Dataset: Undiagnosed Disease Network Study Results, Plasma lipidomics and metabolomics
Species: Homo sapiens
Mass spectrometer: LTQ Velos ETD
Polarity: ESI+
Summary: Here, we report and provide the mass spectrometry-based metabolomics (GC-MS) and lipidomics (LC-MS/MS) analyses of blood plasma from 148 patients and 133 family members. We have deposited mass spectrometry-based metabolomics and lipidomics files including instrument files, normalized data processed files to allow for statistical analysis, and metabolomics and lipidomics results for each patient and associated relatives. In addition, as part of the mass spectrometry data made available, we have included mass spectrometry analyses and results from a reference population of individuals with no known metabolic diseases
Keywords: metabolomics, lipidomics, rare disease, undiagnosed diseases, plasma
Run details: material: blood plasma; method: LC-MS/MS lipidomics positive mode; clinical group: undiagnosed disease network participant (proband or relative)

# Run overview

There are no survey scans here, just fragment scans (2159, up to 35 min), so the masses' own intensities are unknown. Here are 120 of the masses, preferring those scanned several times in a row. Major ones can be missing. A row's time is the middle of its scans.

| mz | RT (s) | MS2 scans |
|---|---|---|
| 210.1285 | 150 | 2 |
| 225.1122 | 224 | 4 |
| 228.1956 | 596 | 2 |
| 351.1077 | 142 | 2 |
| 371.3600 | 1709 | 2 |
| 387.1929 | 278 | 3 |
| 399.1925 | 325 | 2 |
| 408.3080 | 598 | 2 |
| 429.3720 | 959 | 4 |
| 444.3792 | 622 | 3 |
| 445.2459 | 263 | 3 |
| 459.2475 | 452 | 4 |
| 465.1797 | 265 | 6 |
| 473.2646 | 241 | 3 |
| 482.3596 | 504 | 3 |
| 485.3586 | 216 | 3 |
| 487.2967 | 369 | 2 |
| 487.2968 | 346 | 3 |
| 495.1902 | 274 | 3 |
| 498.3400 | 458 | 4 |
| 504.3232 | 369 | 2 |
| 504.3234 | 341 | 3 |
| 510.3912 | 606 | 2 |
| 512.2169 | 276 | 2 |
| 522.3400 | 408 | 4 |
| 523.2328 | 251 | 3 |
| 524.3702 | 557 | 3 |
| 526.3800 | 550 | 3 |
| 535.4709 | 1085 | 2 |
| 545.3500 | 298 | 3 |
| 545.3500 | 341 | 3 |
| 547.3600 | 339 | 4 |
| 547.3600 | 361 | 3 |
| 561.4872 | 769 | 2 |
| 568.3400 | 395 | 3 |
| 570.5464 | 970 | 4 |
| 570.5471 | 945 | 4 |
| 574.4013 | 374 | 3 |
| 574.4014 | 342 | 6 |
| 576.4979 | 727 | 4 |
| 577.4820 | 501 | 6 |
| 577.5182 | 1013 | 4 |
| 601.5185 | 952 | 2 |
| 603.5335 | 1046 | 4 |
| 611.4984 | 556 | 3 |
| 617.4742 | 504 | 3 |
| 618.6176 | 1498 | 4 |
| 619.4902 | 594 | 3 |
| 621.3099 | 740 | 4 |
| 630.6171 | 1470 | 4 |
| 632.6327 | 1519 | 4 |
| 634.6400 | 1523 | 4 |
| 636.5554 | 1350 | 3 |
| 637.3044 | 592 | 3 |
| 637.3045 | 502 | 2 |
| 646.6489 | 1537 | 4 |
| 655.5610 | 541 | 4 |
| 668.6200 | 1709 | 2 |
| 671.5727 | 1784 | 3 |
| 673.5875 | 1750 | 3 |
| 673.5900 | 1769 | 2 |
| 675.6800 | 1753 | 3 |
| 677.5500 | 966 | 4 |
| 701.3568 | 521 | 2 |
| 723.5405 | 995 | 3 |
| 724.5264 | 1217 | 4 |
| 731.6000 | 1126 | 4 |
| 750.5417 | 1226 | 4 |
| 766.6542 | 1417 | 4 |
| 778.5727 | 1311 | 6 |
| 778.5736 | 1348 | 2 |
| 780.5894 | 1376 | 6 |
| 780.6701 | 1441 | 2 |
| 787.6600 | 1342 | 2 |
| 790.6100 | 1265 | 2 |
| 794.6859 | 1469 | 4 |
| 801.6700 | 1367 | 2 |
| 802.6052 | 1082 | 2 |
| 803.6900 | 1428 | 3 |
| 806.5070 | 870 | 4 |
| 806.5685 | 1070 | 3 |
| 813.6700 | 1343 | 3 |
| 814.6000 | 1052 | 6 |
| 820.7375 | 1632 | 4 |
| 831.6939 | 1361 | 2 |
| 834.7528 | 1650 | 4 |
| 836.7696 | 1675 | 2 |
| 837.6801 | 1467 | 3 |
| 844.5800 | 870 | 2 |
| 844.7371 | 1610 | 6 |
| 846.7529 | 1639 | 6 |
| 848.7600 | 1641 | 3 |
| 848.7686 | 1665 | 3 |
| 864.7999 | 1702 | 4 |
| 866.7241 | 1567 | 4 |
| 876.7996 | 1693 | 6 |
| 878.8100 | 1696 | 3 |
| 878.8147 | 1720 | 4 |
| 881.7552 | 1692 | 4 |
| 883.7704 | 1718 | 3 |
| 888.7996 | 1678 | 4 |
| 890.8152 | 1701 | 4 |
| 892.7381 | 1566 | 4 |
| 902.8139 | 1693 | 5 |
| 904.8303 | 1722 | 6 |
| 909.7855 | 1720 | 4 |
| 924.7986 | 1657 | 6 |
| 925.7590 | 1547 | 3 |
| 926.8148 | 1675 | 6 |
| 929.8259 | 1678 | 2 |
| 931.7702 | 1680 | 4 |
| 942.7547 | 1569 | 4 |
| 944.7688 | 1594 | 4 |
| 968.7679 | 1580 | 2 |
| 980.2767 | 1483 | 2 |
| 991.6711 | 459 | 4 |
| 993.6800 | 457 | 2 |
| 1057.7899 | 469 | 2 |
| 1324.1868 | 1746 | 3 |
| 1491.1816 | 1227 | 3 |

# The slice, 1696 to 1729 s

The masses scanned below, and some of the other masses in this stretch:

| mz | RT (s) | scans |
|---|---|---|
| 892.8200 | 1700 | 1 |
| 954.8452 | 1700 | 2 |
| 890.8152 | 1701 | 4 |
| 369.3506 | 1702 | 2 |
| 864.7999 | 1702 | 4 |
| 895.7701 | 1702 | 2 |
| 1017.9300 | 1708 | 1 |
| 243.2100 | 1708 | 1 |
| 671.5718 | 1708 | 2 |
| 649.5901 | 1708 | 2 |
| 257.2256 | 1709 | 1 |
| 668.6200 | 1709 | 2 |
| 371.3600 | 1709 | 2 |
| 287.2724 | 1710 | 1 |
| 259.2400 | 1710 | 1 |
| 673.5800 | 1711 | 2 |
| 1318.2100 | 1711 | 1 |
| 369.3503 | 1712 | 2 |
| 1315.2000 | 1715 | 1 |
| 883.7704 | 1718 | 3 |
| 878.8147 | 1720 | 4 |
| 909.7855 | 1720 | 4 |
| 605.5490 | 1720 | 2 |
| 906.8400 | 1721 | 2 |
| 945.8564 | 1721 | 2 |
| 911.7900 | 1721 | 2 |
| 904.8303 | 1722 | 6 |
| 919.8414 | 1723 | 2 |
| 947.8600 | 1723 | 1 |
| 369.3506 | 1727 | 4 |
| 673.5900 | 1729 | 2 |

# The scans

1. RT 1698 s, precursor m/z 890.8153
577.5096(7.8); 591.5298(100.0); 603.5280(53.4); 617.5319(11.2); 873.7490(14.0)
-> Ion formula C56H108NO6+; adduct and structure open.

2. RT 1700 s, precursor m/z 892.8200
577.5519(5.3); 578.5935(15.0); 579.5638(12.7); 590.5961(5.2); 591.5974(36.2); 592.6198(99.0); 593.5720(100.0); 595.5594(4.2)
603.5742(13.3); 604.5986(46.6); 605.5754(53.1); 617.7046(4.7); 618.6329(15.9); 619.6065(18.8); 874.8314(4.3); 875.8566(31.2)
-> Best ion formula, uncertain: C56H108NO6+. The selected precursor is its M+2 isotope peak.

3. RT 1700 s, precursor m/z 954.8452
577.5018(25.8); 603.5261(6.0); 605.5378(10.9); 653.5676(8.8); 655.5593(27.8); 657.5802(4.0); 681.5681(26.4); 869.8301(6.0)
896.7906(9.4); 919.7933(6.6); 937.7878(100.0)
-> Best ion formula, uncertain: C61H112NO6+. Some main peaks are unassigned, so the spectrum may be mixed.

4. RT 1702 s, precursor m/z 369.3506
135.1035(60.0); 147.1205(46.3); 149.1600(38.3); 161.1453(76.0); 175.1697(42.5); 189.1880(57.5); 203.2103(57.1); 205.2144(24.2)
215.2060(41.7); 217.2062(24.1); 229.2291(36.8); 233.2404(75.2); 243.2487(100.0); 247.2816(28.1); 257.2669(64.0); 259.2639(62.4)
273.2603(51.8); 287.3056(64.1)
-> Best ion formula, uncertain: C27H45+. This scan alone may not settle the call. Some main peaks are unassigned, so the spectrum may be mixed.

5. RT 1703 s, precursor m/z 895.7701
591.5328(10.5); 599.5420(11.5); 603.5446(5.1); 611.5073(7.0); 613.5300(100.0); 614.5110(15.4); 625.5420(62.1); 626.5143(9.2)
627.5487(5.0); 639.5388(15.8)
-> Ion formula C56H104NaO6+; adduct and structure open. This scan alone may not settle the call.

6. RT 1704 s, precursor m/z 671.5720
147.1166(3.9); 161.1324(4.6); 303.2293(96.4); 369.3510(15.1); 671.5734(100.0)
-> Tentatively the lipid CE 18:2 (C45H76O2, [M+Na]+). Confidence 0.58.
Annotated peaks: 671.5734: C45H76NaO2+ precursor; 369.3510: C27H45+; 303.2293: C18H32NaO2+; 161.1324: C12H17+; 147.1166: C11H15+

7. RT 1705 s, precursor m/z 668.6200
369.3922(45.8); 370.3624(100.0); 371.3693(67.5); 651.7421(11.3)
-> Best ion formula, uncertain: C41H82NO5+. This scan alone may not settle the call.

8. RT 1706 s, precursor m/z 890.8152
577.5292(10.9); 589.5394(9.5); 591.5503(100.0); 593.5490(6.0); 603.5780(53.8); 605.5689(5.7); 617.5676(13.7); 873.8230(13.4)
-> Ion formula C56H108NO6+; adduct and structure open. This scan alone may not settle the call.

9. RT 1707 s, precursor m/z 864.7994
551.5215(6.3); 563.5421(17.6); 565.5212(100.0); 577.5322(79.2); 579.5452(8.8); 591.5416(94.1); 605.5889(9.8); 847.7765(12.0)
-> Ion formula C54H106NO6+; adduct and structure open.

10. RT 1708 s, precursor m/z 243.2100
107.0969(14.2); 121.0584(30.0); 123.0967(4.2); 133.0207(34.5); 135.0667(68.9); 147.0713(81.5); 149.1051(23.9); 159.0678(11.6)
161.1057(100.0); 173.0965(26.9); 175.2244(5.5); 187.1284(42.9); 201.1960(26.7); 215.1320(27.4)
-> Ion formula C18H27+; adduct and structure open. This scan alone may not settle the call. Some main peaks are unassigned, so the spectrum may be mixed.

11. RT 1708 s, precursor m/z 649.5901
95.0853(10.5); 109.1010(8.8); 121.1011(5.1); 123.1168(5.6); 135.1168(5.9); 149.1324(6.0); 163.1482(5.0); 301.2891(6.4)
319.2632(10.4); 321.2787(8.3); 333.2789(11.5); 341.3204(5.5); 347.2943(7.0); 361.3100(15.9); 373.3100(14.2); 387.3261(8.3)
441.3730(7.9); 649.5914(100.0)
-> Comes out with scan 6, and together they fit one molecule, C45H76O2, as [M+Na]+ there and [M+H]+ here. That would make the ion C45H77O2+.
Annotated peaks: 649.5914: C45H77O2+ precursor; 441.3730: C30H49O2+; 387.3261: C26H43O2+; 373.3100: C25H41O2+; 361.3100: C24H41O2+; 347.2943: C23H39O2+; 341.3204: C25H41+; 333.2789: C22H37O2+; 321.2787: C21H37O2+; 319.2632: C21H35O2+; 301.2891: C22H37+; 163.1482: C12H19+; 149.1324: C11H17+; 135.1168: C10H15+; 123.1168: C9H15+; 121.1011: C9H13+; 109.1010: C8H13+; 95.0853: C7H11+

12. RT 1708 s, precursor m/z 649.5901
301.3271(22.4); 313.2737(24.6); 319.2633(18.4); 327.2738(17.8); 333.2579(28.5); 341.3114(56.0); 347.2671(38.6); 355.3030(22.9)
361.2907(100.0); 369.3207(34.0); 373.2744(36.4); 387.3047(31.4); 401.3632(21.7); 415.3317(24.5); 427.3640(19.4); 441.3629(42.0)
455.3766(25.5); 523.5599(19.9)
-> Appears at about the same time as scan 6, and together they fit one molecule, C45H76O2, as [M+Na]+ there and [M+H]+ here. The ion is then C45H77O2+.

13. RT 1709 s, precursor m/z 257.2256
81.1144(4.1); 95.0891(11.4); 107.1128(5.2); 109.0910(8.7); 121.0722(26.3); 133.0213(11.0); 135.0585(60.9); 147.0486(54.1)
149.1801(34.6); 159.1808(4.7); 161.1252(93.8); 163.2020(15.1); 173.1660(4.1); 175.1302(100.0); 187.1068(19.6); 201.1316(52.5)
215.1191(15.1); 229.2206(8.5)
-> Ion formula C19H29+; adduct and structure open. This scan alone may not settle the call. Some main peaks are unassigned, so the spectrum may be mixed.

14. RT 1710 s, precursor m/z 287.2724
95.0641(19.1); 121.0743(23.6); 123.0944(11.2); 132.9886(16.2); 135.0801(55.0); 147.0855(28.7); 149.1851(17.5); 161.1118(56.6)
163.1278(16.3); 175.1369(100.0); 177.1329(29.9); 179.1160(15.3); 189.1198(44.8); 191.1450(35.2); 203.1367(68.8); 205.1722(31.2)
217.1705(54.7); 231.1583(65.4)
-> Ion formula C21H35+; adduct and structure open. This scan alone may not settle the call. Some main peaks are unassigned, so the spectrum may be mixed.

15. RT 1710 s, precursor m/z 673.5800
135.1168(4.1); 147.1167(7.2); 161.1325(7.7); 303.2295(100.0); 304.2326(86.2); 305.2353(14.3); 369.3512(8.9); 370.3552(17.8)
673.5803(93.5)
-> Probably CE 18:2, C45H76O2, as [M+Na]+. The selected precursor is its M+2 isotope peak. Confidence 0.86.

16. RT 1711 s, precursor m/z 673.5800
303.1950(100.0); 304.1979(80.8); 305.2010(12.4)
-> Ion formula C45H76NaO2+; adduct and structure open. The selected precursor is its M+2 isotope peak.

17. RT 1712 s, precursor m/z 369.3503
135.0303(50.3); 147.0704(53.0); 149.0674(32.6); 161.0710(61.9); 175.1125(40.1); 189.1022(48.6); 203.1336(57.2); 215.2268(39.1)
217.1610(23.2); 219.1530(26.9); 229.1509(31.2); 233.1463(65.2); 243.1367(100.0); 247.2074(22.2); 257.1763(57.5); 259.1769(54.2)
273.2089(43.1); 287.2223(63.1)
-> Ion formula C27H45+; adduct and structure open. This scan alone may not settle the call. Some main peaks are unassigned, so the spectrum may be mixed.

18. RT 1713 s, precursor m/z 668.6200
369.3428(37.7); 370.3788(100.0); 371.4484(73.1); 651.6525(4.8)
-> Best ion formula, uncertain: C41H82NO5+. This scan alone may not settle the call.

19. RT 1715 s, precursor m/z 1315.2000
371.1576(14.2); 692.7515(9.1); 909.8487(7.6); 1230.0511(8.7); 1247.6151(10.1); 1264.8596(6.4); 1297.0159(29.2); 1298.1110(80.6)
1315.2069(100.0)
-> Ion formula C90H156NO4+; adduct and structure open. This ion alone may not settle the call. Some main peaks are unassigned, so the spectrum may be mixed.

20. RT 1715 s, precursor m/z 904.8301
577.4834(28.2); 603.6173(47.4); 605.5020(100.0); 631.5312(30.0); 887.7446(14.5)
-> Best ion formula, uncertain: C57H110NO6+. Confidence 0.79.
Annotated peaks: 605.5020: C37H67NO5+•; 577.4834: C36H65O5+

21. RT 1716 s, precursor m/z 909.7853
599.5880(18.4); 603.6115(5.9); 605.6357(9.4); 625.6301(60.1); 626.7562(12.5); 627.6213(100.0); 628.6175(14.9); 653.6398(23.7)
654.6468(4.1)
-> Ion formula C57H106NaO6+; adduct and structure open. This scan alone may not settle the call.

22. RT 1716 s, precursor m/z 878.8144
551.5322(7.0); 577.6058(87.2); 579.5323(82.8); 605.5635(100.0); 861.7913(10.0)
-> Ion formula C55H108NO6+; adduct and structure open.

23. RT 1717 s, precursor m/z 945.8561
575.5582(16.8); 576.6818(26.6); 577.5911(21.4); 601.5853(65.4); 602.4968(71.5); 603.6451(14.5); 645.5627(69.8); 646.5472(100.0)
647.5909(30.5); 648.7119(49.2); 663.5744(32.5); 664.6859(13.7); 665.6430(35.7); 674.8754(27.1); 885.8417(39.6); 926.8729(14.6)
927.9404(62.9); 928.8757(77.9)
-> Best ion formula, uncertain: C59H113N2O6+. This ion alone may not settle the call.

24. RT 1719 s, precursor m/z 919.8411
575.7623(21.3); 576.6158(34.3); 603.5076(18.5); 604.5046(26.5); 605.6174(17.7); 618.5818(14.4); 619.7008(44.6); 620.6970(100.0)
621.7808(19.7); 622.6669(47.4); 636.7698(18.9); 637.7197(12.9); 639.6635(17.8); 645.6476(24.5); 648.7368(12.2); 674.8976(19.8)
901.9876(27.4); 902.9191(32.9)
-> Best ion formula, uncertain: C57H111N2O6+. This ion alone may not settle the call.

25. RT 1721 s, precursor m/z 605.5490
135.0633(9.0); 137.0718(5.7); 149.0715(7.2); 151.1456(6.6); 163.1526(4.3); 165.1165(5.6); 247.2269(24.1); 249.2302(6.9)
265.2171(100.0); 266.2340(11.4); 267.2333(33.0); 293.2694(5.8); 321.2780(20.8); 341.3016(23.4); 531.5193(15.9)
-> C39H73O4+; most likely C39H74O5 as [M+H-H2O]+. No structure assigned. Confidence 0.88. Class: Glycerolipids. This scan alone may not settle the call.
Annotated peaks: 321.2780: C21H37O2+; 265.2171: C17H29O2+; 247.2269: C14H31O3+

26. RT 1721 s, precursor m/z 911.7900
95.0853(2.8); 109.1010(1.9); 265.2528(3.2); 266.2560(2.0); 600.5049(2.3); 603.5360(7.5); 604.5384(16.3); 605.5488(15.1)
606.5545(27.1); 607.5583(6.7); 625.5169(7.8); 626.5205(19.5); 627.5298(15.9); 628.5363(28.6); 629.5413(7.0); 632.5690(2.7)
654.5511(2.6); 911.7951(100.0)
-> Best ion formula, uncertain: C57H106NaO6+. The selected precursor is its M+2 isotope peak. Confidence 0.71.

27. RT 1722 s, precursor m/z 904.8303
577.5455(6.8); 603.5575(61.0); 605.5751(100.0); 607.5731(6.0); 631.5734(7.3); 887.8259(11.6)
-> Best ion formula, uncertain: C57H110NO6+. Confidence 0.68.
Annotated peaks: 887.8259: C57H109NO5+•

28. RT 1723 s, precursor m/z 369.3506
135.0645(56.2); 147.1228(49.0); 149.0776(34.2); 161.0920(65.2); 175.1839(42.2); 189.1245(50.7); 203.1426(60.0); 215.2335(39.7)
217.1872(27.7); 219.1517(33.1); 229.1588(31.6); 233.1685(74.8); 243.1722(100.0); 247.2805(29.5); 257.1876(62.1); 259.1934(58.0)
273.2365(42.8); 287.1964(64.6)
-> Ion formula C27H45+; adduct and structure open. This scan alone may not settle the call. Some main peaks are unassigned, so the spectrum may be mixed.

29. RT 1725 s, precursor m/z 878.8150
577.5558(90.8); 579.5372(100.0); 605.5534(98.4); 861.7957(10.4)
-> Best ion formula, uncertain: C55H108NO6+.

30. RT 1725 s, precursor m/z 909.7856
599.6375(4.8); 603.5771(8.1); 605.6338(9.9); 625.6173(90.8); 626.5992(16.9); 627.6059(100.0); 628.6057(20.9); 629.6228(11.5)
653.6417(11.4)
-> C57H106NaO6+; most likely C57H106O6 as [M+Na]+. No structure assigned. Confidence 0.92. Class: Glycerolipids. This scan alone may not settle the call.
Annotated peaks: 653.6417: C42H85O4+

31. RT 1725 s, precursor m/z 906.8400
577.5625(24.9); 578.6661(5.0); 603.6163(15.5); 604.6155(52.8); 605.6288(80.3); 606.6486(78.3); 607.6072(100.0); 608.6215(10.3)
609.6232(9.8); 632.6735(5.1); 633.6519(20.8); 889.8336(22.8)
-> Best ion formula, uncertain: C57H110NO6+. The selected precursor is its M+2 isotope peak.

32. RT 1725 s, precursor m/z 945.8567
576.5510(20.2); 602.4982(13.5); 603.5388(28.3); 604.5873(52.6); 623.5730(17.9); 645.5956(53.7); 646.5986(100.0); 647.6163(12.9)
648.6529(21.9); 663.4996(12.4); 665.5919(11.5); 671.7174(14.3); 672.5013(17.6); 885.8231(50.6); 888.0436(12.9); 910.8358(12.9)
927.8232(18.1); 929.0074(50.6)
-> Best ion formula, uncertain: C59H113N2O6+. This ion alone may not settle the call. Confidence 0.75.
Annotated peaks: 927.8232: C59H109NO6+•; 885.8231: C58H109O5+ (loss of CH4N2O); 671.7174: C46H91N2+; 646.5986: C38H80NO6+; 623.5730: C38H75N2O4+

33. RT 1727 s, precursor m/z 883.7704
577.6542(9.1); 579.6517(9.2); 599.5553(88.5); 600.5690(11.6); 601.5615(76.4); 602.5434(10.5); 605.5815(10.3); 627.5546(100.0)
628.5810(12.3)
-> Ion formula C55H104NaO6+; adduct and structure open. This scan alone may not settle the call.

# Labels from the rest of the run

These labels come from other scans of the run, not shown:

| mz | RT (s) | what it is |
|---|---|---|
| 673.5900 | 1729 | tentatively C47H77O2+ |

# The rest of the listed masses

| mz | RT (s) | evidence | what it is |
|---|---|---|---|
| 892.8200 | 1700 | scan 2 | perhaps an isotope peak of C56H108NO6+ |
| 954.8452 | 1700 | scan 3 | tentatively C61H112NO6+ (the spectrum may be mixed) |
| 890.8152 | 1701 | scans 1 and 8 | probably C56H108NO6+ |
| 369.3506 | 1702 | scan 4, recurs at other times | tentatively C27H45+ (the spectrum may be mixed) (perhaps background, or a peak's tail) |
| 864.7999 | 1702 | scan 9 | probably C54H106NO6+ |
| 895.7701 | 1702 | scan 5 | probably C56H104NaO6+ |
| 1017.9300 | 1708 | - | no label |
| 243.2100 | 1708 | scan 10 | probably C18H27+ (the spectrum may be mixed) |
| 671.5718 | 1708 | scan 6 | tentatively CE 18:2, C45H76O2 [M+Na]+ |
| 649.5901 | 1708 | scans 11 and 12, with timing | probably [M+H]+ of the molecule that gives 671.5718 (tentatively CE 18:2) |
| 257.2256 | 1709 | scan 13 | probably C19H29+ (the spectrum may be mixed) |
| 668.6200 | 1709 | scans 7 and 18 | tentatively C41H82NO5+ |
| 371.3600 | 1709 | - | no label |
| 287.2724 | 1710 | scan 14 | probably C21H35+ (the spectrum may be mixed) |
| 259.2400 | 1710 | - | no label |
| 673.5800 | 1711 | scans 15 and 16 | perhaps an isotope peak of C45H76NaO2+ |
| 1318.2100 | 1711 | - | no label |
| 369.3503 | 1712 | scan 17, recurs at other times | probably C27H45+ (the spectrum may be mixed) (perhaps background, or a peak's tail) |
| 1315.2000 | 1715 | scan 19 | probably C90H156NO4+ (the spectrum may be mixed) |
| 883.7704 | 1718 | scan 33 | probably C55H104NaO6+ |
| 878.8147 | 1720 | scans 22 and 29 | probably C55H108NO6+ |
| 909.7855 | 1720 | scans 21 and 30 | probably C57H106O6 [M+Na]+ |
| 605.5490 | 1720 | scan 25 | probably C39H74O5 [M+H-H2O]+ |
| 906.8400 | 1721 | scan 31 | perhaps an isotope peak of C57H110NO6+ |
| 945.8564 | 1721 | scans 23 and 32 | tentatively C59H113N2O6+ |
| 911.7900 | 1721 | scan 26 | perhaps an isotope peak of C57H106NaO6+ |
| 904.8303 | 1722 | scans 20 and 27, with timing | probably [M+NH4]+ of the molecule that gives 909.7855 (C57H106O6) |
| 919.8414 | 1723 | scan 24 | tentatively C57H111N2O6+ |
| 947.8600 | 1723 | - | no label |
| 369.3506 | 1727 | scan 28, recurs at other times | probably C27H45+ (the spectrum may be mixed) (perhaps background, or a peak's tail) |

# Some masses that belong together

- At 1708 s, 2 masses probably come from one molecule, tentatively CE 18:2 (C45H76O2): 671.5718 [M+Na]+ and 649.5901 [M+H]+.
- At 1720 s, 2 masses probably come from one molecule, C57H106O6: 909.7855 [M+Na]+ and 904.8303 [M+NH4]+.